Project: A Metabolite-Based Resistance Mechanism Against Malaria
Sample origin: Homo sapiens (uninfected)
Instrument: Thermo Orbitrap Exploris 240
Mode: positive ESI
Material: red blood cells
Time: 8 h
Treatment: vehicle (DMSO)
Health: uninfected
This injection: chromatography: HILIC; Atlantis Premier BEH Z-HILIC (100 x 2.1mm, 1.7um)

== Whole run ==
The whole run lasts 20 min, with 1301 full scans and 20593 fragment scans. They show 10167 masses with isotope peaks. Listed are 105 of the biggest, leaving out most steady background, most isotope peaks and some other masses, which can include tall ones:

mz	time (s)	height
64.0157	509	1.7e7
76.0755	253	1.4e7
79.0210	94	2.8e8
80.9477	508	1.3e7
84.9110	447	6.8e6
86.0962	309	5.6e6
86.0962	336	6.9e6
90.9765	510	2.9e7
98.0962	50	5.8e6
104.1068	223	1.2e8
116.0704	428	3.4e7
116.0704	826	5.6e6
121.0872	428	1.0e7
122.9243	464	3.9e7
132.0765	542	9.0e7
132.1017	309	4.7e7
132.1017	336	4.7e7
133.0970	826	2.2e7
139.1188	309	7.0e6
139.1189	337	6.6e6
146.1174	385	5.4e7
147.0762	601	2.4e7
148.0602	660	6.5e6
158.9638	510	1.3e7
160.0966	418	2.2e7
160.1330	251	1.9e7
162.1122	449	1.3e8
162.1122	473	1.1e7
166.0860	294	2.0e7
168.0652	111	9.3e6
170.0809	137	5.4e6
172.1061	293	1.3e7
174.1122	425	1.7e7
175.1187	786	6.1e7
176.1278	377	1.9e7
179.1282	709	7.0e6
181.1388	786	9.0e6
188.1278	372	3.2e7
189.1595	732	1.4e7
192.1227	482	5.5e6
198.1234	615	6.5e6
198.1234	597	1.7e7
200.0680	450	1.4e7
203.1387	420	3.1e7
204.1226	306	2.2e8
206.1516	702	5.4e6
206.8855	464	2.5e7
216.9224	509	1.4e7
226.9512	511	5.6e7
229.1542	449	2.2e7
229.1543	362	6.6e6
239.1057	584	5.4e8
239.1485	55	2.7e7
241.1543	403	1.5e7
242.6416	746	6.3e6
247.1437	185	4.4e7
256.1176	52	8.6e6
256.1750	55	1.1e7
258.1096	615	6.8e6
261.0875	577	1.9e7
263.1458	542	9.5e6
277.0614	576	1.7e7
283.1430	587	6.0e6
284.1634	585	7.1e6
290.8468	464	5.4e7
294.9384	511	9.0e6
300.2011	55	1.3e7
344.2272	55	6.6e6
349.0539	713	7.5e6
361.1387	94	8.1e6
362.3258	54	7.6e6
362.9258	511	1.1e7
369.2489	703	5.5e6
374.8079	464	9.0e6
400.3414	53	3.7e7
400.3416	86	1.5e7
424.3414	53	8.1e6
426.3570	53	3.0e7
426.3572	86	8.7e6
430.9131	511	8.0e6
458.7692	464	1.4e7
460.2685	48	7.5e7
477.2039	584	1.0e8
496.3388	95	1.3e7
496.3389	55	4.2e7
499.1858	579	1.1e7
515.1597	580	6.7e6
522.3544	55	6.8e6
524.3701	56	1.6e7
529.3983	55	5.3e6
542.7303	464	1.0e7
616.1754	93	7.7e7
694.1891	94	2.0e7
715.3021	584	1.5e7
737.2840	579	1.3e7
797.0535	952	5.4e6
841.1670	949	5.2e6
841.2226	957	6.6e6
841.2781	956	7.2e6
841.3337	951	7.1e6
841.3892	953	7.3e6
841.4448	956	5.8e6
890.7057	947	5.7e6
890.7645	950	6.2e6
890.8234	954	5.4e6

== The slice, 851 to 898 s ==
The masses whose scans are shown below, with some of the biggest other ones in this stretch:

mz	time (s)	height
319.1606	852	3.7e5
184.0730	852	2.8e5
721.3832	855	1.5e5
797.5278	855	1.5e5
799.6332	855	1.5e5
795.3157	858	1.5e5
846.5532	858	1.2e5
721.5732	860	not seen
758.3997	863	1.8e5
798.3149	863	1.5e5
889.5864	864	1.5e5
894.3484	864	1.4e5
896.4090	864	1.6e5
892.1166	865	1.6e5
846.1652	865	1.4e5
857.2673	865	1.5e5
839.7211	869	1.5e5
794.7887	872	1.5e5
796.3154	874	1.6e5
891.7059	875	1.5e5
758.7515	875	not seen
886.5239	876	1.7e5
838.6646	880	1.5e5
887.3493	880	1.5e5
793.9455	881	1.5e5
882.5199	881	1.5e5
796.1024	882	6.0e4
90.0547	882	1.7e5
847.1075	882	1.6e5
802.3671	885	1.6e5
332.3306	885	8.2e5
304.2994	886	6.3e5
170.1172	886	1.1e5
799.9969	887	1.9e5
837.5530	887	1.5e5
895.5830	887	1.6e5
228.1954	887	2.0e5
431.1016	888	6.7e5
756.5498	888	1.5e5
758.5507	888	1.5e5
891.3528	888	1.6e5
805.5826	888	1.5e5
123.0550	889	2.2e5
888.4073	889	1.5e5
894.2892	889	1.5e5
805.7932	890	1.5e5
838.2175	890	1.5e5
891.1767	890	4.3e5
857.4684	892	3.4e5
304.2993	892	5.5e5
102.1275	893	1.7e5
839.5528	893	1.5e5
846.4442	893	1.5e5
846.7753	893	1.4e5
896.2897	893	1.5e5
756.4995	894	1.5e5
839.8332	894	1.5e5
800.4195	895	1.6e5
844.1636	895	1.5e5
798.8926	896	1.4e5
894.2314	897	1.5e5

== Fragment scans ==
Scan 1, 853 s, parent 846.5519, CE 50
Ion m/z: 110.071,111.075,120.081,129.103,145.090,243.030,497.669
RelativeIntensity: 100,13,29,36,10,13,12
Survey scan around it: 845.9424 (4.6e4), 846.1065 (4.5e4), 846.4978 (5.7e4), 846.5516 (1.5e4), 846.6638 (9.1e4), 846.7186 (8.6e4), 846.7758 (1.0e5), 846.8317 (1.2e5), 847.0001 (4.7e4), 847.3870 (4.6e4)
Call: Low-mass fragments fit 129.103 C6H13N2O+, 120.081 C8H10N+, 110.071 C5H8N3+. Often a marker: 120.081 (phenylalanine immonium), 110.071 (histidine immonium); isomers are possible. The spectrum may be mixed.

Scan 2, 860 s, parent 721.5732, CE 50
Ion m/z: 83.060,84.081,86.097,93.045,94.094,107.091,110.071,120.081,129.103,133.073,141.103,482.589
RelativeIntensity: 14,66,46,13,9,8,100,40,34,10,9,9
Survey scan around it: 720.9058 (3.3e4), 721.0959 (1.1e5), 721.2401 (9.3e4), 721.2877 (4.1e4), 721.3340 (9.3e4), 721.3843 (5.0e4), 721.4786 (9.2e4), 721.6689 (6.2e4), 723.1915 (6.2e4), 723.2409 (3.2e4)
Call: Low-mass fragments fit 141.103 C7H13N2O+, 129.103 C6H13N2O+, 110.071 C5H8N3+, 93.045 C5H5N2+, 86.097 C5H12N+, 84.081 C5H10N+, 83.060 C4H7N2+. Often a marker: 110.071 (histidine immonium), 86.097 (leucine or isoleucine immonium), 84.081 (lysine or pipecolate immonium); isomers are possible.

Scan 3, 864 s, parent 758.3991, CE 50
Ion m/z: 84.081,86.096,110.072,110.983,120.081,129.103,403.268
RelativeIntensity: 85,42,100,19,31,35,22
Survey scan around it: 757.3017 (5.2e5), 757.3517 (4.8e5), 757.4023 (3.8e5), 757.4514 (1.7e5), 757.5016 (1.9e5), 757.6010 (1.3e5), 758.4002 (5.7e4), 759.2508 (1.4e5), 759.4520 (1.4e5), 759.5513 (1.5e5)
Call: Low-mass fragments fit 120.081 C8H10N+, 110.072 C5H8N3+, 86.096 C5H12N+, 84.081 C5H10N+. Often a marker: 120.081 (phenylalanine immonium), 110.072 (histidine immonium), 86.096 (leucine or isoleucine immonium); isomers are possible. The spectrum may be mixed.

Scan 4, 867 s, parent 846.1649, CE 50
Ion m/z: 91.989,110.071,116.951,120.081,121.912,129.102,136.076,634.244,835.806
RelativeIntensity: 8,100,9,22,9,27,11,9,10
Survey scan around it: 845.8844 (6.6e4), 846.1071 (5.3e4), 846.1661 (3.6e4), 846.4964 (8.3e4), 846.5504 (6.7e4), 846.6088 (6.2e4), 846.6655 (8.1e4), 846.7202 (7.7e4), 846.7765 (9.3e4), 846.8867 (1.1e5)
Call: Low-mass fragments fit 136.076 C8H10NO+, 129.102 C6H13N2O+, 120.081 C8H10N+, 110.071 C5H8N3+. Often a marker: 120.081 (phenylalanine immonium), 110.071 (histidine immonium); isomers are possible. The spectrum may be mixed.

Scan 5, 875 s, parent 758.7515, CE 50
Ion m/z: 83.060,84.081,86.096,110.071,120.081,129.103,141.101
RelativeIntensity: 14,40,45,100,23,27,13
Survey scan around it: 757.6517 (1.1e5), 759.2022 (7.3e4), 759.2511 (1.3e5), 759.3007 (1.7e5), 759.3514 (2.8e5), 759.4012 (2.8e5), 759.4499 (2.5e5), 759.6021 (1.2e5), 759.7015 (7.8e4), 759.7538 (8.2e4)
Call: Low-mass fragments fit 129.103 C6H13N2O+, 120.081 C8H10N+, 110.071 C5H8N3+, 86.096 C5H12N+, 84.081 C5H10N+, 83.060 C4H7N2+. Often a marker: 120.081 (phenylalanine immonium), 110.071 (histidine immonium), 86.096 (leucine or isoleucine immonium); isomers are possible. The spectrum may be mixed.

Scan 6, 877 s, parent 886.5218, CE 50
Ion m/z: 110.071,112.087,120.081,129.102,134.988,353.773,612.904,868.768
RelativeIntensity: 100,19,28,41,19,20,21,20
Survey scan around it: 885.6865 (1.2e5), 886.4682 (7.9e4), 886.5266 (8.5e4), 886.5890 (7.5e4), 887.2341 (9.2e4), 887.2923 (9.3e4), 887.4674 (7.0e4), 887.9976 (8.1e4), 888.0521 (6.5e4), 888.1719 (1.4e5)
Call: Low-mass fragments fit 129.102 C6H13N2O+, 112.087 C5H10N3+, 110.071 C5H8N3+. Often a marker: 110.071 (histidine immonium); isomers are possible. The spectrum may be mixed.

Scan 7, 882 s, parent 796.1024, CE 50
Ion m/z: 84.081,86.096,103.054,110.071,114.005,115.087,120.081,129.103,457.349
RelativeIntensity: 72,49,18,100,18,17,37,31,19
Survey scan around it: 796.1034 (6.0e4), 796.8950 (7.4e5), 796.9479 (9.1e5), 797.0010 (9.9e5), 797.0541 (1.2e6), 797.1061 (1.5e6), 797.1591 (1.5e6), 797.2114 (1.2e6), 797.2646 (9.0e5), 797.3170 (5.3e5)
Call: Low-mass fragments fit 129.103 C6H13N2O+, 120.081 C8H10N+, 110.071 C5H8N3+, 103.054 C8H7+, 86.096 C5H12N+, 84.081 C5H10N+. Often a marker: 120.081 (phenylalanine immonium), 110.071 (histidine immonium), 86.096 (leucine or isoleucine immonium); isomers are possible. The spectrum may be mixed.

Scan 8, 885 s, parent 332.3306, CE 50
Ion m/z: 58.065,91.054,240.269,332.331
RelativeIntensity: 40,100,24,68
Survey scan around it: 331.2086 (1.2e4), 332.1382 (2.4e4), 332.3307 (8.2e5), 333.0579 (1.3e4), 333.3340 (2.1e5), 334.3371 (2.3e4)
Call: [M]+ of C23H42N: Benzyl-dimethyl-tetradecylammonium, CCCCCCCCCCCCCC[N+](C)(C)Cc1ccccc1, or an isomer much like it. Confidence 0.96. Likely class: Benzene and substituted derivatives.
Fragment ions:
- m/z 58.065 C3H8N+
- m/z 91.054 C7H7+
- m/z 240.269 C16H34N+ loss of C7H8
- m/z 332.331 C23H42N+ precursor

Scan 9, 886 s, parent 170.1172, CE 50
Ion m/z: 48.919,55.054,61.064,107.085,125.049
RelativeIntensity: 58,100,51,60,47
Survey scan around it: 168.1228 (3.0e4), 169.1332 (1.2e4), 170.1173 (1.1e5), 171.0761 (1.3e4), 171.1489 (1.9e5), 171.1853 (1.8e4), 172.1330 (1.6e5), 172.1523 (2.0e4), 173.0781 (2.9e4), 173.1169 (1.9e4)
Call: Ion formula C9H16NO2+; adduct and structure open. Confidence 0.97.
Fragment ions:
- m/z 55.054 C4H7+ loss of C5H9NO2
- m/z 61.064 C3H9O+ loss of C6H7NO
- m/z 107.085 C8H11+ loss of CH5NO2

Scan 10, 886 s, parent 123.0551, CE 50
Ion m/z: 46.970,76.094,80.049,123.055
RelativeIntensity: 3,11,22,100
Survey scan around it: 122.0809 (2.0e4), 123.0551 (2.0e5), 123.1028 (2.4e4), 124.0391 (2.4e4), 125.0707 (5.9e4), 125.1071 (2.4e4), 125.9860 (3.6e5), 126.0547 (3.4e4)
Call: Likely formula C6H6N2O ([M+H]+, ion C6H7N2O+). Confidence 0.90.
Fragment ions:
- m/z 80.049 C5H6N+ loss of HNCO
- m/z 123.055 C6H7N2O+ precursor
Structure candidates for C6H6N2O [M+H]+, most likely first:
- 0.43 Nicotinamide, NC(=O)c1cccnc1
- 0.09 Isonicotinamide, NC(=O)c1ccncc1
- 0.07 4H-pyrrolo[1,2-e][1,2,5]oxadiazine, C1=NOc2cccn2C1
- 0.41 other

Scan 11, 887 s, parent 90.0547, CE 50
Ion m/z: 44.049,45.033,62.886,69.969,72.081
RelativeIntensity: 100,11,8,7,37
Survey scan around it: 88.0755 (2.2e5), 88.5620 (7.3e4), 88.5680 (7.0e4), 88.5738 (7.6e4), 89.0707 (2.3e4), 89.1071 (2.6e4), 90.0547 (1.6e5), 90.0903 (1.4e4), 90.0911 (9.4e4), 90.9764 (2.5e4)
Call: Likely formula C3H7NO2 ([M+H]+, ion C3H8NO2+). Confidence 0.96. Likely class: Carboxylic acids and derivatives.
Fragment ions:
- m/z 44.049 C2H6N+ loss of CH2O2
- m/z 45.033 C2H5O+ loss of CH3NO
Structure candidates for C3H7NO2 [M+H]+, most likely first:
- 0.50 Alanine, CC(N)C(=O)O
- 0.13 Sarcosine, CNCC(=O)O
- 0.37 other

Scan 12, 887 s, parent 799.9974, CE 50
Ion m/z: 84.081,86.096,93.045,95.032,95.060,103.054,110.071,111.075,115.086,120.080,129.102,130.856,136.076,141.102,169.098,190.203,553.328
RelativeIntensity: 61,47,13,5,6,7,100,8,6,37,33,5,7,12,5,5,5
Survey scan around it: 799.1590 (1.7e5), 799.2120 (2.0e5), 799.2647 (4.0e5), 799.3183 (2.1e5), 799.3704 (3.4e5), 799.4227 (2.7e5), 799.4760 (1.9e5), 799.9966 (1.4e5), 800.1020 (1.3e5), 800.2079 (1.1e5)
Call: Low-mass fragments fit 141.102 C7H13N2O+, 136.076 C8H10NO+, 129.102 C6H13N2O+, 120.080 C8H10N+, 115.086 C5H11N2O+, 110.071 C5H8N3+, 103.054 C8H7+, 95.060 C5H7N2+, 93.045 C5H5N2+, 86.096 C5H12N+, 84.081 C5H10N+. Often a marker: 120.080 (phenylalanine immonium), 110.071 (histidine immonium), 86.096 (leucine or isoleucine immonium); isomers are possible. The spectrum may be mixed.

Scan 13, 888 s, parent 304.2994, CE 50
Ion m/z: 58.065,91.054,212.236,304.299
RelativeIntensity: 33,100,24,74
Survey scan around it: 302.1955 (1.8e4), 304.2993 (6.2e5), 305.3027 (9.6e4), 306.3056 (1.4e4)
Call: [M]+ of C21H38N: Benzododecinium, CCCCCCCCCCCC[N+](C)(C)Cc1ccccc1, or an isomer much like it. Confidence 0.97. Likely class: Benzene and substituted derivatives.
Fragment ions:
- m/z 58.065 C3H8N+
- m/z 91.054 C7H7+
- m/z 212.236 C14H30N+ loss of C7H8
- m/z 304.299 C21H38N+ precursor

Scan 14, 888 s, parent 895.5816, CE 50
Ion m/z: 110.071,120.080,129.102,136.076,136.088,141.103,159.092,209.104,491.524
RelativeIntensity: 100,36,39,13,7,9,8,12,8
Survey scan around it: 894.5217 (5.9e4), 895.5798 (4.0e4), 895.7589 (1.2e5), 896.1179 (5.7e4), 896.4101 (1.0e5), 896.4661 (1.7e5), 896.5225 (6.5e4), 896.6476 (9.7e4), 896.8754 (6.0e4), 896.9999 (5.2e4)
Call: Low-mass fragments fit 136.076 C8H10NO+, 129.102 C6H13N2O+, 120.080 C8H10N+, 110.071 C5H8N3+. Often a marker: 120.080 (phenylalanine immonium), 110.071 (histidine immonium); isomers are possible. The spectrum may be mixed.

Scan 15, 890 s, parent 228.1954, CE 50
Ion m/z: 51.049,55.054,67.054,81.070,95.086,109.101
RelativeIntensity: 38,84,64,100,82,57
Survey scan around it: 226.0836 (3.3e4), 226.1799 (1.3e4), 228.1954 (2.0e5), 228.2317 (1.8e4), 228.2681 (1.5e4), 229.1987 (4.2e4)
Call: Ion formula C13H26NO2+; adduct and structure open. Confidence 1.00.
Fragment ions:
- m/z 55.054 C4H7+ loss of C9H19NO2
- m/z 67.054 C5H7+ loss of C8H19NO2
- m/z 81.070 C6H9+ loss of C7H17NO2
- m/z 95.086 C7H11+ loss of C6H15NO2
- m/z 109.101 C8H13+ loss of C5H13NO2

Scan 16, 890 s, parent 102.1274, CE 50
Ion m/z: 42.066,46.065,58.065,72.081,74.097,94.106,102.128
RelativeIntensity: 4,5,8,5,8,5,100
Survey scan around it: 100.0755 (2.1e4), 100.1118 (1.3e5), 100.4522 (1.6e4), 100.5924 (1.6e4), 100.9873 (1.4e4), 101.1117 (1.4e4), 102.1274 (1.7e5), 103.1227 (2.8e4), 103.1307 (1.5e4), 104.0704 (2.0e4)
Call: Likely formula C6H15N ([M+H]+, ion C6H16N+). Confidence 0.92. Likely class: Organonitrogen compounds.
Fragment ions:
- m/z 46.065 C2H8N+ loss of C4H8
- m/z 58.065 C3H8N+ loss of C3H8
- m/z 72.081 C4H10N+ loss of C2H6
- m/z 74.097 C4H12N+ loss of C2H4
- m/z 102.128 C6H16N+ precursor
Structure candidates for C6H15N [M+H]+, most likely first:
- 0.45 Triethylamine, CCN(CC)CC
- 0.55 other

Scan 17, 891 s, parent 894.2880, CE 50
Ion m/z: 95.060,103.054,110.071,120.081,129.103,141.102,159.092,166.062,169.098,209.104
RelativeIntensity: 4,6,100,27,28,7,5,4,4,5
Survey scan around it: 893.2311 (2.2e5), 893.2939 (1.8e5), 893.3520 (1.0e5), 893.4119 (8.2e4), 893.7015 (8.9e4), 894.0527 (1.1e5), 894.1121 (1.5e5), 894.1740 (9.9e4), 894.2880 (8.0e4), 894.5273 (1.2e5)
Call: Low-mass fragments fit 141.102 C7H13N2O+, 129.103 C6H13N2O+, 120.081 C8H10N+, 110.071 C5H8N3+, 103.054 C8H7+. Often a marker: 120.081 (phenylalanine immonium), 110.071 (histidine immonium); isomers are possible. The spectrum may be mixed.

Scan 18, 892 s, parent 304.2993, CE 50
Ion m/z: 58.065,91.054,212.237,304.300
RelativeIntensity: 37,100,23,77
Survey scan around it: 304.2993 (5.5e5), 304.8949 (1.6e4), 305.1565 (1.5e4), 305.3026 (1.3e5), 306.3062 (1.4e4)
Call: [M]+ of C21H38N: Benzododecinium, CCCCCCCCCCCC[N+](C)(C)Cc1ccccc1, or an isomer much like it. Confidence 0.97. Likely class: Benzene and substituted derivatives.
Fragment ions:
- m/z 58.065 C3H8N+
- m/z 91.054 C7H7+
- m/z 212.237 C14H30N+ loss of C7H8
- m/z 304.300 C21H38N+ precursor

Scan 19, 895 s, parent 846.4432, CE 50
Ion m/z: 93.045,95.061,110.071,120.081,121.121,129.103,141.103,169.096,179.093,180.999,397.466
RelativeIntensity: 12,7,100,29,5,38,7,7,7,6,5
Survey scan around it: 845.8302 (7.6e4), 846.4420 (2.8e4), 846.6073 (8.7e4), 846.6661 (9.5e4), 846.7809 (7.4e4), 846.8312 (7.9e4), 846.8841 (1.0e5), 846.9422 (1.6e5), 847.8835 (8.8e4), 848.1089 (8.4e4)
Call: Low-mass fragments fit 129.103 C6H13N2O+, 120.081 C8H10N+, 110.071 C5H8N3+, 95.061 C5H7N2+, 93.045 C5H5N2+. Often a marker: 120.081 (phenylalanine immonium), 110.071 (histidine immonium); isomers are possible. The spectrum may be mixed.

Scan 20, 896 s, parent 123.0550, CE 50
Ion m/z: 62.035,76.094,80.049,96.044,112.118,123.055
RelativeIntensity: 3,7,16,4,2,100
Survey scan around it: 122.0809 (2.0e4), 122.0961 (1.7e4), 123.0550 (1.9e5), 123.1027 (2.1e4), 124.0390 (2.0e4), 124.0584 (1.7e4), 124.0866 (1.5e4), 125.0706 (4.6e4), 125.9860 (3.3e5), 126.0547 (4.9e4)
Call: Likely formula C6H6N2O ([M+H]+, ion C6H7N2O+). Confidence 0.97.
Fragment ions:
- m/z 80.049 C5H6N+ loss of HNCO
- m/z 96.044 C5H6NO+ loss of HCN
- m/z 123.055 C6H7N2O+ precursor

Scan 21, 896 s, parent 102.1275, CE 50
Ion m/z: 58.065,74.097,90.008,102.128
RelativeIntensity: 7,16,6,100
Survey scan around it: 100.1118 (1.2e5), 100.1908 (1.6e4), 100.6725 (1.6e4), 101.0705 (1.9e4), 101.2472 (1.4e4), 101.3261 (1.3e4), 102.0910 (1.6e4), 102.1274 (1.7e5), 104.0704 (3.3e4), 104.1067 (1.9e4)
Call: Ion formula C6H16N+; adduct and structure open. Confidence 1.00. Likely class: Organonitrogen compounds. Possibly formed in the source.
Fragment ions:
- m/z 58.065 C3H8N+ loss of C3H8
- m/z 74.097 C4H12N+ loss of C2H4
- m/z 102.128 C6H16N+ precursor

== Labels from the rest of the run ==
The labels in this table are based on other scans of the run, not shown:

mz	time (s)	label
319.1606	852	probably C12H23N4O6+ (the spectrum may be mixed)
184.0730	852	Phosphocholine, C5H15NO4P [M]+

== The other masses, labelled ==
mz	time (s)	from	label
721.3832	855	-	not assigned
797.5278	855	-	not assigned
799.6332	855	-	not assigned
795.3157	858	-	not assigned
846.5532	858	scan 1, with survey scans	probably an isotope peak of 846.2219
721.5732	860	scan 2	not assigned
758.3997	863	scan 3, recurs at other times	not assigned (perhaps background, or a peak's tail)
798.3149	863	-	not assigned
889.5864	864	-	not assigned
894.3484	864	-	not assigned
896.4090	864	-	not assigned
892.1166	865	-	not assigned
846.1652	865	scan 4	not assigned
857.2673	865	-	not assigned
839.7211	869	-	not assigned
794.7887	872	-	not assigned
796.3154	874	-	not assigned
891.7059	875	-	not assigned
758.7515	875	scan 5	not assigned
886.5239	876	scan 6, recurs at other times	not assigned (perhaps background, or a peak's tail)
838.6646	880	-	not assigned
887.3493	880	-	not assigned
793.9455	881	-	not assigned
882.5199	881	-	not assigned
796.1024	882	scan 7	not assigned
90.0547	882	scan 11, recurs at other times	probably C3H7NO2 [M+H]+ (perhaps background, or a peak's tail)
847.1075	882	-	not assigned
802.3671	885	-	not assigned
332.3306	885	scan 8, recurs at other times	Benzyl-dimethyl-tetradecylammonium or an isomer, C23H42N [M]+, usually a lab contaminant (perhaps background, or a peak's tail)
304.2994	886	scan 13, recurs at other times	Benzododecinium or an isomer, C21H38N [M]+, usually a lab contaminant (perhaps background, or a peak's tail)
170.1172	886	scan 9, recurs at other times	C9H16NO2+ (perhaps background, or a peak's tail)
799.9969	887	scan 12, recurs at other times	not assigned (perhaps background, or a peak's tail)
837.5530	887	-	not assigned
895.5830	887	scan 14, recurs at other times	not assigned (perhaps background, or a peak's tail)
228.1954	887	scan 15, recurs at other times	C13H26NO2+ (perhaps background, or a peak's tail)
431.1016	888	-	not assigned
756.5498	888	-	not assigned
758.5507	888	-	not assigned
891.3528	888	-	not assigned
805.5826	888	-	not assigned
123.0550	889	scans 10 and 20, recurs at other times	probably C6H6N2O [M+H]+ (perhaps background, or a peak's tail)
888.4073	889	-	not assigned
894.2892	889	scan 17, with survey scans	probably an isotope peak of 892.2925
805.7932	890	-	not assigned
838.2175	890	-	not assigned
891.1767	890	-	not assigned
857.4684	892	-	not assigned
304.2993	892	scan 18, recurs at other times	Benzododecinium or an isomer, C21H38N [M]+, usually a lab contaminant (perhaps background, or a peak's tail)
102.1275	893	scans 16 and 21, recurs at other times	probably C6H15N [M+H]+ (perhaps background, or a peak's tail)
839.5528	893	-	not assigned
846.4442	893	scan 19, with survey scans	probably an isotope peak of 845.9406
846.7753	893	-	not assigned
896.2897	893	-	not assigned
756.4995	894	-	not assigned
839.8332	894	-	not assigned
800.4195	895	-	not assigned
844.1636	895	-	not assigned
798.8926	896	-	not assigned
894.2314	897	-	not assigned